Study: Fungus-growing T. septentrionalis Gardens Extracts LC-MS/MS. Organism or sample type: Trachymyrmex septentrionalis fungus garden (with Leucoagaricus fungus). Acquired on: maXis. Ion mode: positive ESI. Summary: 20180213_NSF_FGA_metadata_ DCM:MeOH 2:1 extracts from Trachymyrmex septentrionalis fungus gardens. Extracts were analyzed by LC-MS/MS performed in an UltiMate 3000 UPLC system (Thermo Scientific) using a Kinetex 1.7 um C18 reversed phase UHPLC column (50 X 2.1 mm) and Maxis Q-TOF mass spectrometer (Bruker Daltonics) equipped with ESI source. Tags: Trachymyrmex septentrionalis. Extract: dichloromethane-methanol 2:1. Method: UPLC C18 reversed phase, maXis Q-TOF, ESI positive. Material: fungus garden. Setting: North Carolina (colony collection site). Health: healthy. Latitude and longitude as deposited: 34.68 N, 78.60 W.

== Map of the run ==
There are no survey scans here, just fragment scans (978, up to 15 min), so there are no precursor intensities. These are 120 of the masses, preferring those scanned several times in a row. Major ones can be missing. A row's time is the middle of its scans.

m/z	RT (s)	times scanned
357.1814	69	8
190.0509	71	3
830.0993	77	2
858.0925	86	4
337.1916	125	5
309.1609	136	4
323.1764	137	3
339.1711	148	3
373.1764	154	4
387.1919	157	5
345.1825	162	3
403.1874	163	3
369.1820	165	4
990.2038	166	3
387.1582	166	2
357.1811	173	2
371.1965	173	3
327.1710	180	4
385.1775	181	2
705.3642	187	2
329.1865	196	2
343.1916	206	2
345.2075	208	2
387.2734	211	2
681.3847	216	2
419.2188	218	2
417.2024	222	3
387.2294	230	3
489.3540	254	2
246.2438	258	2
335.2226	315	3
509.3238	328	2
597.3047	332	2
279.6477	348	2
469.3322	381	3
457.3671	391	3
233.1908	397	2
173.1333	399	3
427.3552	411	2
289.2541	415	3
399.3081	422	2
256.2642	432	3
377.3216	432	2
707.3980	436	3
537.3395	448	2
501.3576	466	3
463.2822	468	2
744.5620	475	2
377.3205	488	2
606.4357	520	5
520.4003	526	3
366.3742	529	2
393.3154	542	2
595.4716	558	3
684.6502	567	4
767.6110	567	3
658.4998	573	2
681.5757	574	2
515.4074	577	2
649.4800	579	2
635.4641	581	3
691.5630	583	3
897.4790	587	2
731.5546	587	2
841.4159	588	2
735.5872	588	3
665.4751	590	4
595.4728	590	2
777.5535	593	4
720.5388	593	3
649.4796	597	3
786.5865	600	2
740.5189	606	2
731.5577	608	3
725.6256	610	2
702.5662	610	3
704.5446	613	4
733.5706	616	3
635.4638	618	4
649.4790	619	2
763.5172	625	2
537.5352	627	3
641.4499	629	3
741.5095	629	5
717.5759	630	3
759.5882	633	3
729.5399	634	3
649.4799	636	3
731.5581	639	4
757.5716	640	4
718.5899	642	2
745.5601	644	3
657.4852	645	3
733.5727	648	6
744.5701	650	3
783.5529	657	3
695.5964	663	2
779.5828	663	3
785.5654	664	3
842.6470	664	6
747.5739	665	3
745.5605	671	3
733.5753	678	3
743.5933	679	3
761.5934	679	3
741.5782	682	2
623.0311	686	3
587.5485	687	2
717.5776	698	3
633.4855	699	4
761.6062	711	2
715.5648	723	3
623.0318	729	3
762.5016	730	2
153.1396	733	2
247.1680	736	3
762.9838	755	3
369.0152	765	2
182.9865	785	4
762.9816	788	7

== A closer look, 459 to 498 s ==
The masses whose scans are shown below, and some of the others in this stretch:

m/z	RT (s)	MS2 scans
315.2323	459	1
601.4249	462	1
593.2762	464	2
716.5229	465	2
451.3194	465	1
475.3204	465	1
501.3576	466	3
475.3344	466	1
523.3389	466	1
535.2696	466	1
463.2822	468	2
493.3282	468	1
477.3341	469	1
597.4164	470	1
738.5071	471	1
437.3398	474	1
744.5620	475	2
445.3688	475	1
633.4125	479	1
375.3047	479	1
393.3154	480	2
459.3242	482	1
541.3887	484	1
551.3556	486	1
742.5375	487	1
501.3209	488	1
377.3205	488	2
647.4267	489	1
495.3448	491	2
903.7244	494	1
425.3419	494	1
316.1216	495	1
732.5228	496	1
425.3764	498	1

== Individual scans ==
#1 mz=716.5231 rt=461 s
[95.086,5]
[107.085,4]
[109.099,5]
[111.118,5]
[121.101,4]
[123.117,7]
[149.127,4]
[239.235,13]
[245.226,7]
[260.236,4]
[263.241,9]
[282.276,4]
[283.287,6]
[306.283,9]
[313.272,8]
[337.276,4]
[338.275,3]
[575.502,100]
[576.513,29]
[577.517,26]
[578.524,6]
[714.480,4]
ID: [M+H]+ of PE 34:2, C39H74NO8P (rule-based lipid annotation).
Fragment ions:
- 95.086: C7H11+
- 111.118: C8H15+
- 123.117: C9H15+
- 245.226: C18H29+
- 260.236: C18H30N+
- 313.272: C19H37O3+
- 337.276: C21H37O3+
- 575.502: C37H67O4+
- 576.513: C33H71NO4P+
- 577.517: C37H69O4+

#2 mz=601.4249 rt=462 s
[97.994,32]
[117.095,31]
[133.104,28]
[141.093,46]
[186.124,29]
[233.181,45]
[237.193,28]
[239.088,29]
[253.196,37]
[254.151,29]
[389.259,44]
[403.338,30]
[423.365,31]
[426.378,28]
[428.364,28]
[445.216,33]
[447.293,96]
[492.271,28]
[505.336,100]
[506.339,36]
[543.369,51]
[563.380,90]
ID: Ion formula probably C40H57O4+. Some main peaks are unassigned, so the spectrum may be mixed.

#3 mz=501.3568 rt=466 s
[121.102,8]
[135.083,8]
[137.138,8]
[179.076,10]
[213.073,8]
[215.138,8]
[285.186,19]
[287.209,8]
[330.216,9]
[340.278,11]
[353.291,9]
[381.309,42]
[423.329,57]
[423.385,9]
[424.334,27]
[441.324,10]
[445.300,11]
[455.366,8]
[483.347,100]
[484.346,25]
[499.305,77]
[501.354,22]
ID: Ion formula probably C31H49O5+.
Candidates for C31H48O5 [M+H]+, with the chance of each:
- COC(=O)C12CCC(C)(C)CC1C1=CCC3C4(C)CC(O)OCC(C)(C=O)C4CCC3(C)C1(C)CC2: 18%
- other: 82%
Fragment ions:
- 121.102: C9H13+
- 285.186: C19H25O2+
- 340.278: C24H36O+•
- 423.329: C29H43O2+ (C2H6O3 lost)
- 483.347: C31H47O4+ (H2O lost)
- 501.354: C31H49O5+ (precursor)

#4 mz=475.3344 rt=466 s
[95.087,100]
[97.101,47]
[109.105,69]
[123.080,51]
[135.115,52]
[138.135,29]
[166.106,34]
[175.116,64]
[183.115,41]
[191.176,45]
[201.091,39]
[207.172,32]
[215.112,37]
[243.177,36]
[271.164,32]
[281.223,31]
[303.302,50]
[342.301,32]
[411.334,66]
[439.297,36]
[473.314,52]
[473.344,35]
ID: By mass alone: 97.101 C7H13+.

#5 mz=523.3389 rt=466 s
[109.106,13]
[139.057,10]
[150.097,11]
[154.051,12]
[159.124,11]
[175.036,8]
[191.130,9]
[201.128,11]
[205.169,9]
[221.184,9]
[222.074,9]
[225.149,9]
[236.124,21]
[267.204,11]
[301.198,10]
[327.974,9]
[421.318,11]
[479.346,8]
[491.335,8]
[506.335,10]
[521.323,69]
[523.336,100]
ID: Ion formula probably C31H48NaO5+. This ion alone may not settle the call.

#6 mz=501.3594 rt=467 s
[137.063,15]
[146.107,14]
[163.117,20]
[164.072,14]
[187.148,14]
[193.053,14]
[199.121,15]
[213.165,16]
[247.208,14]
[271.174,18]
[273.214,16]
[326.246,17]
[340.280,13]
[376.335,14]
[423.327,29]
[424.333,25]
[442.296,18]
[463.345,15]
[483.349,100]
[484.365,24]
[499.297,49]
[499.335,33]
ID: Ion formula probably C31H49O5+. This scan alone may not settle the call. Some main peaks are unassigned, so the spectrum may be mixed.

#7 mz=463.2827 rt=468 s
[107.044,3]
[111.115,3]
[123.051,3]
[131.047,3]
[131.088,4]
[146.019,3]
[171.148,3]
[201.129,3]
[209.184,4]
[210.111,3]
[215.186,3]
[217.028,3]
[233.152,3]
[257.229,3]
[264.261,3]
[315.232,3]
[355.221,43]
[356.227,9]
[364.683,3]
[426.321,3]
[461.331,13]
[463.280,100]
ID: Ion formula probably C28H40NaO4+. This scan alone may not settle the call.

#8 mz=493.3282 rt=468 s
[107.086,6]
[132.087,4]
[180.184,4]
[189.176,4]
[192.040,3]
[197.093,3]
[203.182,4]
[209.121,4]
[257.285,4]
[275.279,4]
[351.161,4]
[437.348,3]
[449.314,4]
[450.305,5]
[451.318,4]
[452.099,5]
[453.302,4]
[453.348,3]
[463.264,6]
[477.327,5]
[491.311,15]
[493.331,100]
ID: Neutral losses: C2H2O to 451.318. By mass alone: 107.086 C8H11+.

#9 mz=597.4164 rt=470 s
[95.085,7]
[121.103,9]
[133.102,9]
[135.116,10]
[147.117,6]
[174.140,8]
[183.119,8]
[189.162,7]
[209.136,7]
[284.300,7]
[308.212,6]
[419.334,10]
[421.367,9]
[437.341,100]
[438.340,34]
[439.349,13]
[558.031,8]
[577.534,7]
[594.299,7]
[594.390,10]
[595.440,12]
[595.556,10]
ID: Ion formula probably C37H57O6+.
Fragment ions:
- 95.085: C7H11+
- 133.102: C10H13+
- 135.116: C10H15+
- 147.117: C11H15+
- 421.367: C27H49O3+
- 437.341: C30H45O2+

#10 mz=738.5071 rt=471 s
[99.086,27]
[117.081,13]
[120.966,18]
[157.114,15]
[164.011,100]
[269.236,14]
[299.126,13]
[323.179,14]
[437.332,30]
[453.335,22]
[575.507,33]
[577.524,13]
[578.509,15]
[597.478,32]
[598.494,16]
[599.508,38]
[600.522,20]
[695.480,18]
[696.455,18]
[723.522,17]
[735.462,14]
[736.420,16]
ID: A weak lead: PE 34:2, C39H74NO8P, [M+Na]+. This ion alone may not settle the call.
Fragment ions:
- 575.507: C37H67O4+
- 577.524: C37H69O4+
- 696.455: C36H68NNaO8P+ (C3H6 lost)

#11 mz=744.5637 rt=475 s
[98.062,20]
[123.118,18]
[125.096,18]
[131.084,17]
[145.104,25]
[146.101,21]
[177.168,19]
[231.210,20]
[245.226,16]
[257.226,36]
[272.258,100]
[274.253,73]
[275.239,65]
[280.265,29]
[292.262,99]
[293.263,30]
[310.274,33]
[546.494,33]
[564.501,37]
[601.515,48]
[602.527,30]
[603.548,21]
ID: A weak lead: HexCer 35:2;O4, C41H77NO10, [M+H]+.
Fragment ions:
- 125.096: C8H13O+
- 231.210: C17H27+
- 245.226: C18H29+
- 257.226: C19H29+
- 272.258: C16H34NO2+
- 274.253: C19H32N+
- 280.265: C18H34NO+
- 292.262: C19H34NO+
- 310.274: C19H36NO2+
- 564.501: C35H66NO4+
- 602.527: C39H70O4+•

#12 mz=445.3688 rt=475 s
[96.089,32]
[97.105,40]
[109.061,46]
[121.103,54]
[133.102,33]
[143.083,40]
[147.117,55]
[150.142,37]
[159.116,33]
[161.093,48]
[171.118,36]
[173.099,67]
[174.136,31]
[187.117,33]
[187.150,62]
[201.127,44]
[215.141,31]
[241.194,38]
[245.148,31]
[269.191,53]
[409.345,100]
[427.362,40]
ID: Ion formula probably C29H49O3+. Some main peaks are unassigned, so the spectrum may be mixed.

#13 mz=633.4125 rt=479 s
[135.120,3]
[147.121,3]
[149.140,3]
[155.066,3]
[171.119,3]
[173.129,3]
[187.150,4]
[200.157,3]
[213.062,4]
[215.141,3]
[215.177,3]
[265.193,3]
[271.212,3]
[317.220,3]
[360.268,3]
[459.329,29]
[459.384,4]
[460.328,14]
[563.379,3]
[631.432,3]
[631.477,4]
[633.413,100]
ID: By mass alone: 149.140 C5H17N4O+.

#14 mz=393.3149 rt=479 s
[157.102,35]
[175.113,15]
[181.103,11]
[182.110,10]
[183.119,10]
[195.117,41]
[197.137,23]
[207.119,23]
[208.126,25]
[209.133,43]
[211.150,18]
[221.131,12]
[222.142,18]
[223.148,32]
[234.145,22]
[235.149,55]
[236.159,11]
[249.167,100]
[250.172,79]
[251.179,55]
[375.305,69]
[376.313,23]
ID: Ion formula probably C28H41O+.
Fragment ions:
- 157.102: C12H13+
- 175.113: C12H15O+
- 195.117: C15H15+
- 208.126: C16H16+•
- 209.133: C16H17+
- 221.131: C17H17+
- 222.142: C17H18+•
- 223.148: C17H19+
- 235.149: C18H19+
- 250.172: C19H22+•
- 251.179: C19H23+
- 375.305: C28H39+ (H2O lost)
- 376.313: C28H40+•

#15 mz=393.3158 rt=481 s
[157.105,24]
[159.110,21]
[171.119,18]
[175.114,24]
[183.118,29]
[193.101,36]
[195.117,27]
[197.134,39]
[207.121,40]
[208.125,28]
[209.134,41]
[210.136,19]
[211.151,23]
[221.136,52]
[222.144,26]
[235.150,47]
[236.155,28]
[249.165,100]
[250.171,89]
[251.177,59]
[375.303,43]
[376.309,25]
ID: Ion formula probably C28H41O+.
Fragment ions:
- 183.118: C14H15+
- 193.101: C15H13+
- 195.117: C15H15+
- 197.134: C15H17+
- 208.125: C16H16+•
- 209.134: C16H17+
- 235.150: C18H19+
- 236.155: C18H20+•
- 249.165: C19H21+
- 250.171: C19H22+•
- 375.303: C28H39+ (H2O lost)

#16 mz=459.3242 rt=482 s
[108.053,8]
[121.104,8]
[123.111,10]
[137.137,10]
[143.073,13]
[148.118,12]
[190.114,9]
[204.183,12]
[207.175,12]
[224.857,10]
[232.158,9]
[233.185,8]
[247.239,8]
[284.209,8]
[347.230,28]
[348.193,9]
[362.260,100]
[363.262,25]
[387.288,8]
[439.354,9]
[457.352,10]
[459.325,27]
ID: No annotation.

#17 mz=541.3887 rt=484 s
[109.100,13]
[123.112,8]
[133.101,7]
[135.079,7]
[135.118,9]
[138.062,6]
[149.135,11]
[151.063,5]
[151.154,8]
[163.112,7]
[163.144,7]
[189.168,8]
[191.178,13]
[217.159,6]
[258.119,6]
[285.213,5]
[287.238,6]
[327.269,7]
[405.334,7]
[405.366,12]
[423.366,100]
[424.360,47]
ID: Ion formula probably C34H53O5+.
Fragment ions:
- 133.101: C10H13+
- 135.118: C10H15+
- 163.112: C11H15O+
- 191.178: C14H23+
- 217.159: C15H21O+
- 287.238: C20H31O+
- 327.269: C23H35O+
- 405.334: C26H45O3+
- 423.366: C30H47O+

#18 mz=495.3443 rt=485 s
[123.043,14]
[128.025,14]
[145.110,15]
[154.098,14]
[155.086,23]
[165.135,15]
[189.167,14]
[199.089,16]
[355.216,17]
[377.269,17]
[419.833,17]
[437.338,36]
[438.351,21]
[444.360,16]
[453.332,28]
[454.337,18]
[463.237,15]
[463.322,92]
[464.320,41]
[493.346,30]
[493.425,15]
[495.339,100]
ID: Neutral losses: CH4O to 463.322. By mass alone: 155.086 C12H11+.

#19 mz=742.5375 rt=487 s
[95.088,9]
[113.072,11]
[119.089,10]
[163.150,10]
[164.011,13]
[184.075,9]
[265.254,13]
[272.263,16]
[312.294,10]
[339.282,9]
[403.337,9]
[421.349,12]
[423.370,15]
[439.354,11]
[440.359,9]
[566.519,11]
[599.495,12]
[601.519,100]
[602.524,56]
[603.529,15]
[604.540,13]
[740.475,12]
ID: The ion is C41H77NO8P+. Class: Glycerophospholipids.
Fragment ions:
- 164.011: C4H7NO4P+
- 265.254: C18H33O+
- 439.354: C23H52O5P+
- 601.519: C39H69O4+
- 602.524: C35H73NO4P+

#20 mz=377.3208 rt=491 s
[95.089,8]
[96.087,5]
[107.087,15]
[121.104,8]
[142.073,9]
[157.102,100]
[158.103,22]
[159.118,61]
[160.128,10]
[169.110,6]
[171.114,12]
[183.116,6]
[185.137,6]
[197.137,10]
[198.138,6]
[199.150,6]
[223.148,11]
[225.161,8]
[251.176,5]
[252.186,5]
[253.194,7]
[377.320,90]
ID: Ion formula probably C28H41+. This ion alone may not settle the call.
Fragment ions:
- 157.102: C12H13+
- 159.118: C12H15+
- 183.116: C14H15+
- 199.150: C15H19+
- 223.148: C17H19+
- 253.194: C19H25+
- 377.320: C28H41+ (precursor)

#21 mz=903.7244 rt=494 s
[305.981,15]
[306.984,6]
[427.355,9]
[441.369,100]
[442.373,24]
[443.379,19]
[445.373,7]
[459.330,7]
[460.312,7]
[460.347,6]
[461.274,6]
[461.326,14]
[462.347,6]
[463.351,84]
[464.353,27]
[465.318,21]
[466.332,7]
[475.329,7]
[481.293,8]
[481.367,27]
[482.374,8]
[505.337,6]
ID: Ion formula probably C60H96NaO4+. This ion alone may not settle the call.

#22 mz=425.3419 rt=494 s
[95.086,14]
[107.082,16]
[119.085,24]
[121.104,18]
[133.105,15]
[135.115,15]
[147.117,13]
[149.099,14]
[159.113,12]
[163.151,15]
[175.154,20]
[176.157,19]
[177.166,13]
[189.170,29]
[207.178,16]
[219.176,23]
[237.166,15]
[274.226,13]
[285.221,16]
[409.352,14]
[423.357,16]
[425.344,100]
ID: The ion is C29H45O2+. Some main peaks are unassigned, so the spectrum may be mixed.

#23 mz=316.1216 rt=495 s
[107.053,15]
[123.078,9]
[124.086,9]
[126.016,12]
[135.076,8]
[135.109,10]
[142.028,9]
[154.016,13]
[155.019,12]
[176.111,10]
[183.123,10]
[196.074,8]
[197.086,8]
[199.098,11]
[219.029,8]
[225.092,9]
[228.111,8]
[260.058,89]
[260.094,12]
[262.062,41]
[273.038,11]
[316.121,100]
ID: [M+H]+ of C17H18ClN3O; best candidate, uncertain: Bumetrizole, Cc1cc(-n2nc3ccc(Cl)cc3n2)c(O)c(C(C)(C)C)c1. Class: Azoles.
Candidates for C17H18ClN3O [M+H]+, with the chance of each:
- Bumetrizole, Cc1cc(-n2nc3ccc(Cl)cc3n2)c(O)c(C(C)(C)C)c1: 61%
- other: 39%
Fragment ions:
- 124.086: C6H10N3+
- 154.016: C6H5ClN3+
- 197.086: C10H14ClN2+
- 199.098: C13H13NO+•
- 225.092: C12H16ClNO+•
- 260.058: C13H11ClN3O+ (C4H8 lost)
- 260.094: C14H15ClN3+ (C3H4O lost)
- 316.121: C17H19ClN3O+ (precursor)

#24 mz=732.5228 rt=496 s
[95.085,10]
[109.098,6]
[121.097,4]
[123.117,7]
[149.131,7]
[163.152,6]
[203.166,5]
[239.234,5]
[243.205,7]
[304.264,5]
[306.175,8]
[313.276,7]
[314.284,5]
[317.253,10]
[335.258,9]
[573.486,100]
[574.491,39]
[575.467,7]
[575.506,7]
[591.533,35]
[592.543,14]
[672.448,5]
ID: By mass alone: 123.117 C9H15+, 95.085 C7H11+.

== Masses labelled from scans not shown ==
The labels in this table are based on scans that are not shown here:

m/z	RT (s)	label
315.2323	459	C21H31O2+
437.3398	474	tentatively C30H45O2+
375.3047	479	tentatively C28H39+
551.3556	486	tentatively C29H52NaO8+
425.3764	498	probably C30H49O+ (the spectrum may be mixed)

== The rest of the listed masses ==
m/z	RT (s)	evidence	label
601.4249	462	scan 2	tentatively C40H57O4+ (the spectrum may be mixed)
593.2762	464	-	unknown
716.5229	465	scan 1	PE 34:2, C39H74NO8P [M+H]+
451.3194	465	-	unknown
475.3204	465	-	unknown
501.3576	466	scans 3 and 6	tentatively C31H49O5+
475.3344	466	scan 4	unknown
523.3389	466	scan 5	tentatively C31H48NaO5+
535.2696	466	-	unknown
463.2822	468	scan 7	tentatively C28H40NaO4+
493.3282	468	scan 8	unknown
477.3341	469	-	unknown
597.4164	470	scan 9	tentatively C37H57O6+
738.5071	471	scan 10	tentatively PE 34:2, C39H74NO8P [M+Na]+
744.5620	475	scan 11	tentatively HexCer 35:2;O4, C41H77NO10 [M+H]+
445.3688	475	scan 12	tentatively C29H49O3+ (the spectrum may be mixed)
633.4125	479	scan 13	unknown
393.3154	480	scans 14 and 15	tentatively C28H41O+
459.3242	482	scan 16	unknown
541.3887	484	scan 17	tentatively C34H53O5+
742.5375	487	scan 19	C41H77NO8P+
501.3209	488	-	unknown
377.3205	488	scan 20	tentatively C28H41+
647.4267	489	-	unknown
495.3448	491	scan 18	unknown
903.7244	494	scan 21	tentatively C60H96NaO4+
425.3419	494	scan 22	probably C29H45O2+ (the spectrum may be mixed)
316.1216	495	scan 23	tentatively Bumetrizole, C17H18ClN3O [M+H]+, usually a lab contaminant
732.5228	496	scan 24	unknown